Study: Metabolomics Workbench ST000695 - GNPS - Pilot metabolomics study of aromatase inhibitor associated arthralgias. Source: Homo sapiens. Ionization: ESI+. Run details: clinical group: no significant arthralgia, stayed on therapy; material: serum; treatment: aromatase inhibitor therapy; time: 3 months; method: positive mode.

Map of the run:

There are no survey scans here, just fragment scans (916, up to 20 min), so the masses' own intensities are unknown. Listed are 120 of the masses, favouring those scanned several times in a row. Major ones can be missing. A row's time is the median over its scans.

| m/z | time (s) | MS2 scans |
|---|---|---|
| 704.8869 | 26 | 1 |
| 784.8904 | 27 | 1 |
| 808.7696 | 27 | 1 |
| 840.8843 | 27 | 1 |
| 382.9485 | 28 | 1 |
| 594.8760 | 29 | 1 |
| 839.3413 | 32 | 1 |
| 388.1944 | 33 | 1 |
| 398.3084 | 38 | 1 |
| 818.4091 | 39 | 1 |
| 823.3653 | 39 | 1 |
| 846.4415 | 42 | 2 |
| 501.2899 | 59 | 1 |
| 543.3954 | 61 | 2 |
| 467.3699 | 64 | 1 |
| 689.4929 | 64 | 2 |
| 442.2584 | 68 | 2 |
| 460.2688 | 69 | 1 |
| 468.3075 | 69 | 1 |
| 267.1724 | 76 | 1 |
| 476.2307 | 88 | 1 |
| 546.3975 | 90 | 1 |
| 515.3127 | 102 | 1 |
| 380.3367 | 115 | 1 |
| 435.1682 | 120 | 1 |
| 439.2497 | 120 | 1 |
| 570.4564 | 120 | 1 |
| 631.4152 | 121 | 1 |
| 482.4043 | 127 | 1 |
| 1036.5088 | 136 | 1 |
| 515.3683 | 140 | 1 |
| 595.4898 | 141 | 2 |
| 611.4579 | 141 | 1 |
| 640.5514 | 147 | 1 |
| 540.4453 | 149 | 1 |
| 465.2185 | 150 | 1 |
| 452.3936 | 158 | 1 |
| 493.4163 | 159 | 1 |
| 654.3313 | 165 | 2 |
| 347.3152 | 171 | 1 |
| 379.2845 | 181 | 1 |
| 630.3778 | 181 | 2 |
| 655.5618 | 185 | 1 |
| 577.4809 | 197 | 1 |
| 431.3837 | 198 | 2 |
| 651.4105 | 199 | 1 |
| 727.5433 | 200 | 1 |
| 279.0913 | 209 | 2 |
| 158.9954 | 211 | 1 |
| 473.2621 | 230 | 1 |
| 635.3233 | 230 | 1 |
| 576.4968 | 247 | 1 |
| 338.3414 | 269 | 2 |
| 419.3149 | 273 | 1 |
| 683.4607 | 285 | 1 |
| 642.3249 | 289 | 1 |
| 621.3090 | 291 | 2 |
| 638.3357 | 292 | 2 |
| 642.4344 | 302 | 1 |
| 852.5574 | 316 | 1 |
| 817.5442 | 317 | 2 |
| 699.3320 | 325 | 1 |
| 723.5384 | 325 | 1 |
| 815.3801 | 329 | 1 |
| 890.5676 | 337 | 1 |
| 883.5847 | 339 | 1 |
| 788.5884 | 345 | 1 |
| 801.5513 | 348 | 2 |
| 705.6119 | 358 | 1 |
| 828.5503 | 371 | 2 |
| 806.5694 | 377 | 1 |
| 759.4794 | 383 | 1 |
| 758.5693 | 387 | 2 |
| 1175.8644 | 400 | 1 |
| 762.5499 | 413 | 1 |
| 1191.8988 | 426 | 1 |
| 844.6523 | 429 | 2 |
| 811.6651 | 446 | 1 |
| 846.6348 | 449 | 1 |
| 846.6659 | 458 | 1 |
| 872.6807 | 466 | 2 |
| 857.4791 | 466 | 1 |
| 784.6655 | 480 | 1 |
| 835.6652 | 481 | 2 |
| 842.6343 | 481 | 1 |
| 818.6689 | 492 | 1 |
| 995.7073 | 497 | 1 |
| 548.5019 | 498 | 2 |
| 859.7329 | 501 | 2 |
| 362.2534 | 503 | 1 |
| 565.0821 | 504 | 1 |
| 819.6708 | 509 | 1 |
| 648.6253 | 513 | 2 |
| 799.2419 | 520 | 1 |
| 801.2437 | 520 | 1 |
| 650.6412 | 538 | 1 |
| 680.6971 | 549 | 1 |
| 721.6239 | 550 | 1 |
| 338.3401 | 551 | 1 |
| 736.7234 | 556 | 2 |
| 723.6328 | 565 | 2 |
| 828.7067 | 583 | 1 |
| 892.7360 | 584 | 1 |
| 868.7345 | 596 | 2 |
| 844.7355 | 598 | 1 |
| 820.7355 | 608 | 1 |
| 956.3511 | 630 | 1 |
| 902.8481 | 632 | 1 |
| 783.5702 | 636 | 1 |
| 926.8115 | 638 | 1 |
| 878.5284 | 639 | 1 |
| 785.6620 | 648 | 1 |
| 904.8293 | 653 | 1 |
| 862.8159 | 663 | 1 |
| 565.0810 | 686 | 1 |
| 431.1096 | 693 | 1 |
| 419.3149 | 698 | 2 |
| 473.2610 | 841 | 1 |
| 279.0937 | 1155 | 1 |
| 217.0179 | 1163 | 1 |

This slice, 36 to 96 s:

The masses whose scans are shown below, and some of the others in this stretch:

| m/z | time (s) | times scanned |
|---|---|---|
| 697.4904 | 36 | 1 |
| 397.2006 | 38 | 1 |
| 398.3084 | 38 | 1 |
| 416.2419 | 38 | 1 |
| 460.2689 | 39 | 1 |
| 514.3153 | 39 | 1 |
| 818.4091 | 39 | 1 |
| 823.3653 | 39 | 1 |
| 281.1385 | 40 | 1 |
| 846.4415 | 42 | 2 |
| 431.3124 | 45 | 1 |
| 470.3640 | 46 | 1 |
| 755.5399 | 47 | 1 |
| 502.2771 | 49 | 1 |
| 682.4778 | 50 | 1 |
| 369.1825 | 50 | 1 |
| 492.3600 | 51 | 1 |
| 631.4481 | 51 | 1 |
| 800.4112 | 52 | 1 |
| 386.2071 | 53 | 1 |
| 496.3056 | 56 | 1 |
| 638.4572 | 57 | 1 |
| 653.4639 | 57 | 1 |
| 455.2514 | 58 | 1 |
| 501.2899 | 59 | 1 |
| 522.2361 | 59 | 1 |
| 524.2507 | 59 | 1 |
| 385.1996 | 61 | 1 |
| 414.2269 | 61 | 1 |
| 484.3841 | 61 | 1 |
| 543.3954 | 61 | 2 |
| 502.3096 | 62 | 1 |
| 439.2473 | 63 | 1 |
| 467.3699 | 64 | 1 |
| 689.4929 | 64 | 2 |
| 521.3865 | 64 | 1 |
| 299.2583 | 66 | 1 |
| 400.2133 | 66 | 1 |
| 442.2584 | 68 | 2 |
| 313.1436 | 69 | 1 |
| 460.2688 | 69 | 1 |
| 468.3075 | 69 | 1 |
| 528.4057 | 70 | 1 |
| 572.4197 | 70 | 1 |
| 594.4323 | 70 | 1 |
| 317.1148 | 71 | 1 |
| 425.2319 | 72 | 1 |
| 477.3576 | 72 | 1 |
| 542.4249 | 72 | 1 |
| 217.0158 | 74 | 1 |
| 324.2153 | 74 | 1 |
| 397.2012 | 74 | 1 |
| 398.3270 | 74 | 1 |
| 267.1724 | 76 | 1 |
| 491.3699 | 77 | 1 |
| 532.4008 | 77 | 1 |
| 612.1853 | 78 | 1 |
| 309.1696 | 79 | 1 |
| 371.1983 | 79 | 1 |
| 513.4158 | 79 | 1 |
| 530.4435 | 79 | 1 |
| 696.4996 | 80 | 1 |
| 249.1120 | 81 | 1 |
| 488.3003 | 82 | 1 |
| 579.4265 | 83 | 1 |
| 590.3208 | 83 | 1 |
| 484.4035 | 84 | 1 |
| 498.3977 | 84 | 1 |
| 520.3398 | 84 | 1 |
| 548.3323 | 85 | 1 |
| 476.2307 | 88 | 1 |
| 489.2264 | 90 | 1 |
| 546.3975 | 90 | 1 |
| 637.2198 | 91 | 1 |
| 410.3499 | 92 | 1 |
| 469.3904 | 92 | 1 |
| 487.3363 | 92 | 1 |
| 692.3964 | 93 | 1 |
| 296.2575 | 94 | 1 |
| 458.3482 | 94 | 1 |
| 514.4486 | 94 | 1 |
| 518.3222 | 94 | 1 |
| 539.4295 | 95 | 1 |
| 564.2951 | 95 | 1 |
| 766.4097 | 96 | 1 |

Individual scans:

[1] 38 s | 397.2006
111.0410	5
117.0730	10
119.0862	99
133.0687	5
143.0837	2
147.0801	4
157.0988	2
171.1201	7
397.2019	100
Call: The ion is C24H29O5+. Confidence 0.96.
Annotated peaks:
- m/z 119.0862 C9H11+
- m/z 147.0801 C10H11O+
- m/z 397.2019 precursor
Candidates for C24H30O6 [M+H-H2O]+, with the chance of each:
- Dimethyldibenzylidene sorbitol, Cc1ccc(C2OC3COC(c4ccc(C)c(C)c4)OC3C(C(O)CO)O2)cc1C: 21%
- Cc1ccc(C)c(C2OC3COC(c4cc(C)ccc4C)OC3C(C(O)CO)O2)c1: 7%
- none of these: 72%

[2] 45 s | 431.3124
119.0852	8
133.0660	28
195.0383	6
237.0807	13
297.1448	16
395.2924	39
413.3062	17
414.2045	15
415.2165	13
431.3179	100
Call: Tentative composition C27H43O4+. Confidence 0.54.
Annotated peaks:
- m/z 119.0852 C9H11+
- m/z 133.0660 C9H9O+
- m/z 395.2924 C27H39O2+
- m/z 413.3062 C27H41O3+
- m/z 431.3179 precursor

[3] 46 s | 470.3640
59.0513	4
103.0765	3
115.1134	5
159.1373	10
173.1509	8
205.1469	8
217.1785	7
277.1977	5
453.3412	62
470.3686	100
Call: Neutral losses: NH3 to 453.3412. Low-mass fragments fit 115.1134 C7H15O+. Formula: undetermined. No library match.

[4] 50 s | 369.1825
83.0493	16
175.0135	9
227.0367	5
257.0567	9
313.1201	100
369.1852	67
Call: Tentative composition C21H25N2O4+. Confidence 0.73.
Annotated peaks:
- m/z 83.0493 C5H7O+
- m/z 257.0567 C13H9N2O4+
- m/z 313.1201 C17H17N2O4+
- m/z 369.1852 precursor

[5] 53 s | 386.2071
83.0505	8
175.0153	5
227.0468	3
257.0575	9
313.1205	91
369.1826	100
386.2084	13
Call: Tentative composition C19H33NO5P+. Confidence 0.57.
Annotated peaks:
- m/z 83.0505 C5H7O+
- m/z 175.0153 C6H8O4P+
- m/z 257.0575 C11H14O5P+
- m/z 313.1205 C15H22O5P+
- m/z 369.1826 C19H30O5P+
- m/z 386.2084 precursor

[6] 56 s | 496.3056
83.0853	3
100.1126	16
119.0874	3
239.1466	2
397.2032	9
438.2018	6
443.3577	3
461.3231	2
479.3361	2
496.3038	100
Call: Low-mass fragments fit 100.1126 C6H14N+, 83.0853 C6H11+. Formula: undetermined. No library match.

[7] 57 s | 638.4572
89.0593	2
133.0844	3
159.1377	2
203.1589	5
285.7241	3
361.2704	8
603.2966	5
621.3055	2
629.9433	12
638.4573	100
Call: Low-mass fragments fit 89.0593 C4H9O2+. Commonly read as 89.0593 (polyethylene glycol unit), though other structures fit. Formula: undetermined. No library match.

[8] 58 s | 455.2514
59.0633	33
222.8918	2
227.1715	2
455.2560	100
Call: The ion is C26H35N2O5+. Another ion of the same compound would help confirm this.

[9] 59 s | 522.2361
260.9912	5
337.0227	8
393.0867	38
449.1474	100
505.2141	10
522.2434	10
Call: Formula candidates: C23H40NO10S+ 0.18. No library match.

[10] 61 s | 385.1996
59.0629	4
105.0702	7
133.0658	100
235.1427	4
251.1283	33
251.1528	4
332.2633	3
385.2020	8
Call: C23H29O5+; most likely C23H28O5 as [M+H]+. No structure assigned. Confidence 0.85.
Annotated peaks:
- m/z 105.0702 C8H9+
- m/z 133.0658 C9H9O+
- m/z 251.1283 C14H19O4+
- m/z 385.2020 precursor

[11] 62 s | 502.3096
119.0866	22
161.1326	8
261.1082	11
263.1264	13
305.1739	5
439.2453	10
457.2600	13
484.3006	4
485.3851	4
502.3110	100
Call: Neutral losses: H2O to 484.3006. Low-mass fragments fit 119.0866 C9H11+. Formula: undetermined. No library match.

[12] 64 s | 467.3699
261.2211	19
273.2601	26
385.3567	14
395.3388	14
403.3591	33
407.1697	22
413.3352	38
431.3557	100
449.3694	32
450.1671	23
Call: Tentative composition C28H51O5+. A better scan would help confirm this.

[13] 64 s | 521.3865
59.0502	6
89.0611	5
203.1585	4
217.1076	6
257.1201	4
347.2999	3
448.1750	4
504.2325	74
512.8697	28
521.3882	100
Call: Low-mass fragments fit 89.0611 C4H9O2+, 59.0502 C3H7O+. Formula: undetermined. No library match.

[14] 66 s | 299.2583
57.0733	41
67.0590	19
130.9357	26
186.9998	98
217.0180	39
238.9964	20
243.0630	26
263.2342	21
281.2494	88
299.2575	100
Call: Tentative composition C18H35O3+.

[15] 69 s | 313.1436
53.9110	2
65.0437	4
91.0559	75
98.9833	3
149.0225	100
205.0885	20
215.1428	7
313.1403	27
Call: [M+H]+ of C19H20O4; probably Benzyl butyl phthalate, CCCCOC(=O)c1ccccc1C(=O)OCc1ccccc1 or a near isomer. Confidence 0.81.
Annotated peaks:
- m/z 91.0559 C7H7+
- m/z 149.0225 C8H5O3+
- m/z 215.1428 C15H19O+
- m/z 313.1403 precursor
Candidates for C19H20O4 [M+H]+, with the chance of each:
- Benzyl butyl phthalate, CCCCOC(=O)c1ccccc1C(=O)OCc1ccccc1: 48%
- none of these: 52%

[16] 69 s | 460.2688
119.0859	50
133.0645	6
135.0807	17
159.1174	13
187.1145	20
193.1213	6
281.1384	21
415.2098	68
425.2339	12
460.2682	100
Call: C26H38NO6+; most likely C26H34O6 as [M+NH4]+. No structure assigned. A better scan would help confirm this. Confidence 0.75.
Annotated peaks:
- m/z 119.0859 C9H11+
- m/z 133.0645 C9H9O+
- m/z 135.0807 C9H11O+
- m/z 159.1174 C12H15+
- m/z 193.1213 C12H17O2+
- m/z 281.1384 C15H21O5+
- m/z 415.2098 C24H31O6+
- m/z 425.2339 C26H33O5+
- m/z 460.2682 precursor

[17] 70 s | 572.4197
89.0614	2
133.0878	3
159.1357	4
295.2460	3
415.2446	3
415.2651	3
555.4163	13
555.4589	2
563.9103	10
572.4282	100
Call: Formula: undetermined. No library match.

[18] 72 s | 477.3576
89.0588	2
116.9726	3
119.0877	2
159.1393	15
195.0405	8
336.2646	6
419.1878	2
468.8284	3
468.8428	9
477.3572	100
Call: Low-mass fragments fit 159.1393 C9H19O2+, 89.0588 C4H9O2+. Formula: undetermined. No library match.

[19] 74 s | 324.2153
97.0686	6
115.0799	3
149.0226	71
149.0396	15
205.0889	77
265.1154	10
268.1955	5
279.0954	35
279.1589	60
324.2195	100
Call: The ion is C18H30NO4+. A better scan would help confirm this. Confidence 0.96.
Annotated peaks:
- m/z 149.0226 C8H5O3+
- m/z 279.1589 C16H23O4+
- m/z 324.2195 precursor

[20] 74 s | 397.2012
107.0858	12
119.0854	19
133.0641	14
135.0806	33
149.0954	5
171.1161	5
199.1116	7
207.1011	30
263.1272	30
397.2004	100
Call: Tentative composition C24H29O5+. Confidence 0.58.
Annotated peaks:
- m/z 107.0858 C8H11+
- m/z 119.0854 C9H11+
- m/z 133.0641 C9H9O+
- m/z 135.0806 C9H11O+
- m/z 149.0954 C10H13O+
- m/z 171.1161 C13H15+
- m/z 199.1116 C14H15O+
- m/z 207.1011 C12H15O3+
- m/z 263.1272 C15H19O4+
- m/z 397.2004 precursor
Candidates for C24H30O6 [M+H-H2O]+, with the chance of each:
- Dimethyldibenzylidene sorbitol, Cc1ccc(C2OC3COC(c4ccc(C)c(C)c4)OC3C(C(O)CO)O2)cc1C: 10%
- Cc1cc(C)cc(C2OC3COC(c4cc(C)cc(C)c4)OC3C(C(O)CO)O2)c1: 3%
- none of these: 87%

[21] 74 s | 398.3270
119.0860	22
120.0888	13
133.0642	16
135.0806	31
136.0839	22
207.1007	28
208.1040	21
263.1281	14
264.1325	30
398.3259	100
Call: acylcarnitine; CAR 16:1; C23H43NO4; [M+H]+. Double-bond position and branching are not determined.
Annotated peaks:
- m/z 119.0860 C9H11+
- m/z 133.0642 C9H9O+
- m/z 135.0806 C9H11O+
- m/z 207.1007 C12H15O3+
- m/z 398.3259 precursor

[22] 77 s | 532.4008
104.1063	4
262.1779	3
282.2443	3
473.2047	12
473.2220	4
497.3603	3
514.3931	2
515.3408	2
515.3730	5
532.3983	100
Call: Neutral losses: H2O to 514.3931. Low-mass fragments fit 104.1063 C5H14NO+. Commonly read as 104.1063 (choline), though other structures fit. Formula: undetermined. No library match.

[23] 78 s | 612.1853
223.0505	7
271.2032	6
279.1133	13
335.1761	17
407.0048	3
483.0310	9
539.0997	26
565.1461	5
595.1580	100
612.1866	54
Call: Neutral losses: NH3 to 595.1580. Formula candidates: C26H31FN3O13+ 0.22. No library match.

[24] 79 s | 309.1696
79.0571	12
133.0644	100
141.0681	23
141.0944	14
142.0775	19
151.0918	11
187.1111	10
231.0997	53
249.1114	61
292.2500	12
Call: Tentative composition C17H25O5+. A better scan would help confirm this. Confidence 0.73.
Annotated peaks:
- m/z 133.0644 C9H9O+
- m/z 187.1111 C13H15O+
- m/z 249.1114 C14H17O4+

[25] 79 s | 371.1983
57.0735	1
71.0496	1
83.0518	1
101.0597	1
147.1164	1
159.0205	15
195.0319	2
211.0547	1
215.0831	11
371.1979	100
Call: Likely metal adduct ion. Confidence 0.51.

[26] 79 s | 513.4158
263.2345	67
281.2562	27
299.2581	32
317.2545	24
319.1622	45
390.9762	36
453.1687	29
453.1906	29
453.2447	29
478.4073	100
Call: Tentative composition C30H57O6+. Another ion of the same compound would help confirm this.

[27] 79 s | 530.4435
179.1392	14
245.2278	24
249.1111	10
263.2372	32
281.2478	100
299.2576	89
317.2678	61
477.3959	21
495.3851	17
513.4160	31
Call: C30H60NO6+; most likely C30H56O6 as [M+NH4]+. No structure assigned. Confidence 0.83.
Annotated peaks:
- m/z 245.2278 C18H29+
- m/z 263.2372 C18H31O+
- m/z 281.2478 C18H33O2+
- m/z 299.2576 C18H35O3+
- m/z 317.2678 C18H37O4+
- m/z 477.3959 C30H53O4+
- m/z 513.4160 C30H57O6+

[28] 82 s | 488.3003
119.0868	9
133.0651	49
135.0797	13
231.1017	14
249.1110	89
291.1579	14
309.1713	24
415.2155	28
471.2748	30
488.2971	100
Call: Tentative composition C28H42NO6+. Confidence 0.89.
Annotated peaks:
- m/z 119.0868 C9H11+
- m/z 133.0651 C9H9O+
- m/z 135.0797 C9H11O+
- m/z 231.1017 C14H15O3+
- m/z 249.1110 C14H17O4+
- m/z 291.1579 C17H23O4+
- m/z 309.1713 C17H25O5+
- m/z 415.2155 C24H31O6+
- m/z 471.2748 C28H39O6+
- m/z 488.2971 precursor

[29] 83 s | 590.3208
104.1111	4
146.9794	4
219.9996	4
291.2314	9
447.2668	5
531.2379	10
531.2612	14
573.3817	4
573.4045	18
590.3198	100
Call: Tentative composition C30H50NNaO7P+. A better scan would help confirm this.

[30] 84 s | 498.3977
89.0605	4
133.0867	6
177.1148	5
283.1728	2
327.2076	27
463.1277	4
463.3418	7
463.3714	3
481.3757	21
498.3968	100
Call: The ion is C25H56NO8+. A better scan would help confirm this.

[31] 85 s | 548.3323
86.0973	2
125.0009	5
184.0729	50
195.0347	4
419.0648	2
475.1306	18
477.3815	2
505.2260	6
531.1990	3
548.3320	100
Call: Tentative composition C27H51NO8P+. Confidence 0.82.
Annotated peaks:
- m/z 125.0009 C2H6O4P+
- m/z 184.0729 C5H15NO4P+
- m/z 548.3320 precursor

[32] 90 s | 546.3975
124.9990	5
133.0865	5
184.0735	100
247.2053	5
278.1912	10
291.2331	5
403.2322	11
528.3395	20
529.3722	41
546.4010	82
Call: Neutral losses: NH3 to 529.3722. Formula: undetermined. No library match.

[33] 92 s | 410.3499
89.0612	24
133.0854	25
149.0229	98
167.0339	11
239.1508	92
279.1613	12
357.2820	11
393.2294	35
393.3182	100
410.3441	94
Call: C21H48NO6+; most likely C21H44O6 as [M+NH4]+. No structure assigned. Confidence 0.98.
Annotated peaks:
- m/z 239.1508 C10H23O6+
- m/z 393.3182 C21H45O6+
- m/z 410.3441 precursor
Candidates for C21H44O6 [M+NH4]+, with the chance of each:
- 2-[2-[2-[2-(2-undecoxyethoxy)ethoxy]ethoxy]ethoxy]ethanol, CCCCCCCCCCCOCCOCCOCCOCCOCCO: 38%
- CCCCCCC(C)CCCOCCOCCOCCOCCOCCO: 10%
- CCCCCCCC(C)CCOCCOCCOCCOCCOCCO: 10%
- CC(C)CCCCCCCCOCCOCCOCCOCCOCCO: 4%
- CCCCC(CC)CCCCOCCOCCOCCOCCOCCO: 3%
- none of these: 35%

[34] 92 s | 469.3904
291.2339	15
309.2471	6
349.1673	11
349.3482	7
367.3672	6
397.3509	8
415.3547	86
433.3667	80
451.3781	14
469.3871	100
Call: C28H53O5+; most likely C28H52O5 as [M+H]+. No structure assigned. Confidence 0.85.
Annotated peaks:
- m/z 349.3482 C24H45O+
- m/z 415.3547 C28H47O2+
- m/z 433.3667 C28H49O3+
- m/z 451.3781 C28H51O4+
- m/z 469.3871 precursor

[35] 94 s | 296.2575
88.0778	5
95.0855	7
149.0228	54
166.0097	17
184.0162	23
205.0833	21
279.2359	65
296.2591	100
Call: Tentative composition C18H34NO2+. A better scan would help confirm this. Some main peaks are unassigned, so the spectrum may be mixed.

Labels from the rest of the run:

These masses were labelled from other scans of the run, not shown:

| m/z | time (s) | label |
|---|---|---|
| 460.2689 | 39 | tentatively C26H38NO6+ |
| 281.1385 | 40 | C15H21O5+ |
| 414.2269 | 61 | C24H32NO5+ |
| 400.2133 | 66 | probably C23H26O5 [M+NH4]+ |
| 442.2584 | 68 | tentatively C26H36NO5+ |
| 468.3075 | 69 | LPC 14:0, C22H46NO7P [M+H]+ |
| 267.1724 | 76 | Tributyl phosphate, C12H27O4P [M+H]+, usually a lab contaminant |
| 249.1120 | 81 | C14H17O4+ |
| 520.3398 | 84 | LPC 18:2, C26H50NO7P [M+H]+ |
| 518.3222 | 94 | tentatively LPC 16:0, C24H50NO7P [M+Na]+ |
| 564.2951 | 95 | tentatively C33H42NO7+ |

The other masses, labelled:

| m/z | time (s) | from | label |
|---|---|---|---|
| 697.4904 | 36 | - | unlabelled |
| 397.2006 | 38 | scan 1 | C24H29O5+ |
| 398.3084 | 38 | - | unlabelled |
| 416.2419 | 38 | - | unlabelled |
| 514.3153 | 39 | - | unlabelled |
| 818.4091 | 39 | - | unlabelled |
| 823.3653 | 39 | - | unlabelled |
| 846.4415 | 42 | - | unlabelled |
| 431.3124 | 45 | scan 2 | tentatively C27H43O4+ |
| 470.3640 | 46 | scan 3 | unlabelled |
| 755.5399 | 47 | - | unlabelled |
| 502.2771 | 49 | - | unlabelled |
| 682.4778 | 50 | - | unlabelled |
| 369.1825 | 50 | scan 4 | tentatively C21H25N2O4+ |
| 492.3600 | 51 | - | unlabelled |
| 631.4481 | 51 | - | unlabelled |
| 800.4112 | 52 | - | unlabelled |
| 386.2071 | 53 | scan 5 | tentatively C19H33NO5P+ |
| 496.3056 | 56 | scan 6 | unlabelled |
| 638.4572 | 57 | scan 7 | unlabelled |
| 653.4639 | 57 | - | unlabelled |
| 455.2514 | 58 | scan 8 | probably C26H35N2O5+ |
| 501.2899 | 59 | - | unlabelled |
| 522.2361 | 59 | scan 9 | unlabelled |
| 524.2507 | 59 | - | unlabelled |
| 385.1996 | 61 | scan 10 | probably C23H28O5 [M+H]+ |
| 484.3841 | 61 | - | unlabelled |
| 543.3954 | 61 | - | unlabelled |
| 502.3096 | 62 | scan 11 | unlabelled |
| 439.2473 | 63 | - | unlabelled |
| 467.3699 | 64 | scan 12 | tentatively C28H51O5+ |
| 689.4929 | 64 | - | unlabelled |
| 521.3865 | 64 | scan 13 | unlabelled |
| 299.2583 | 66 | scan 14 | tentatively C18H35O3+ |
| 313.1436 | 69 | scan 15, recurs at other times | likely Benzyl butyl phthalate or an isomer, C19H20O4 [M+H]+, usually a lab contaminant (perhaps background, or a peak's tail) |
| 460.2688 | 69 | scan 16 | probably C26H34O6 [M+NH4]+ |
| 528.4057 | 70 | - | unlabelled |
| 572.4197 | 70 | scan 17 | unlabelled |
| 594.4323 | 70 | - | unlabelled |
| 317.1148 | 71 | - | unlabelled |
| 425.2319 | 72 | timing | probably [M+H-H2O]+ of the molecule that gives 460.2688 (C26H34O6) |
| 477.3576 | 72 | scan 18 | unlabelled |
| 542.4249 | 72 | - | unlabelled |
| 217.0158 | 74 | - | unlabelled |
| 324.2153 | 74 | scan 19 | probably C18H30NO4+ |
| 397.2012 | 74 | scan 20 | tentatively C24H29O5+ |
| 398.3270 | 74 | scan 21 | CAR 16:1, C23H43NO4 [M+H]+ |
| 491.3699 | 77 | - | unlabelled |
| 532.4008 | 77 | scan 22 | unlabelled |
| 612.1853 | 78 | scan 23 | unlabelled |
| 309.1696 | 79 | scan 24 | tentatively C17H25O5+ |
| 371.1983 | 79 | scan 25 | probably a metal adduct ion |
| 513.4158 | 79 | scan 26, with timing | probably [M+H]+ of the molecule that gives 530.4435 (C30H56O6) |
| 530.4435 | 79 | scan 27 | probably C30H56O6 [M+NH4]+ |
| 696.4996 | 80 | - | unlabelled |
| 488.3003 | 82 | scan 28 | tentatively C28H42NO6+ |
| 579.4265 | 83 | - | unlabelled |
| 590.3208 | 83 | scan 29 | tentatively C30H50NNaO7P+ |
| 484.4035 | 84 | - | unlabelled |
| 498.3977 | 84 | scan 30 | probably C25H56NO8+ |
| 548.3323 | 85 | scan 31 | tentatively C27H51NO8P+ |
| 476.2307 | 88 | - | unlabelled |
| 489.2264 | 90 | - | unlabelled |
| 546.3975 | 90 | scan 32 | unlabelled |
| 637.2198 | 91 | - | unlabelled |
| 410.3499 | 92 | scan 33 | probably C21H44O6 [M+NH4]+ |
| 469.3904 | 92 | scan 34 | probably C28H52O5 [M+H]+ |
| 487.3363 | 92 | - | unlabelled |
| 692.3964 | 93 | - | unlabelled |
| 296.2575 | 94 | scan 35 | tentatively C18H34NO2+ (the spectrum may be mixed) |
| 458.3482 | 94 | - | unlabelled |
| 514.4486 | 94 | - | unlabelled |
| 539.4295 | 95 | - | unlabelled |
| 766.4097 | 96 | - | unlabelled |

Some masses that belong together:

- At 69 s, 2 masses probably come from one molecule, C26H34O6: 460.2688 [M+NH4]+ and 425.2319 [M+H-H2O]+.
- At 79 s, 2 masses probably come from one molecule, C30H56O6: 530.4435 [M+NH4]+ and 513.4158 [M+H]+.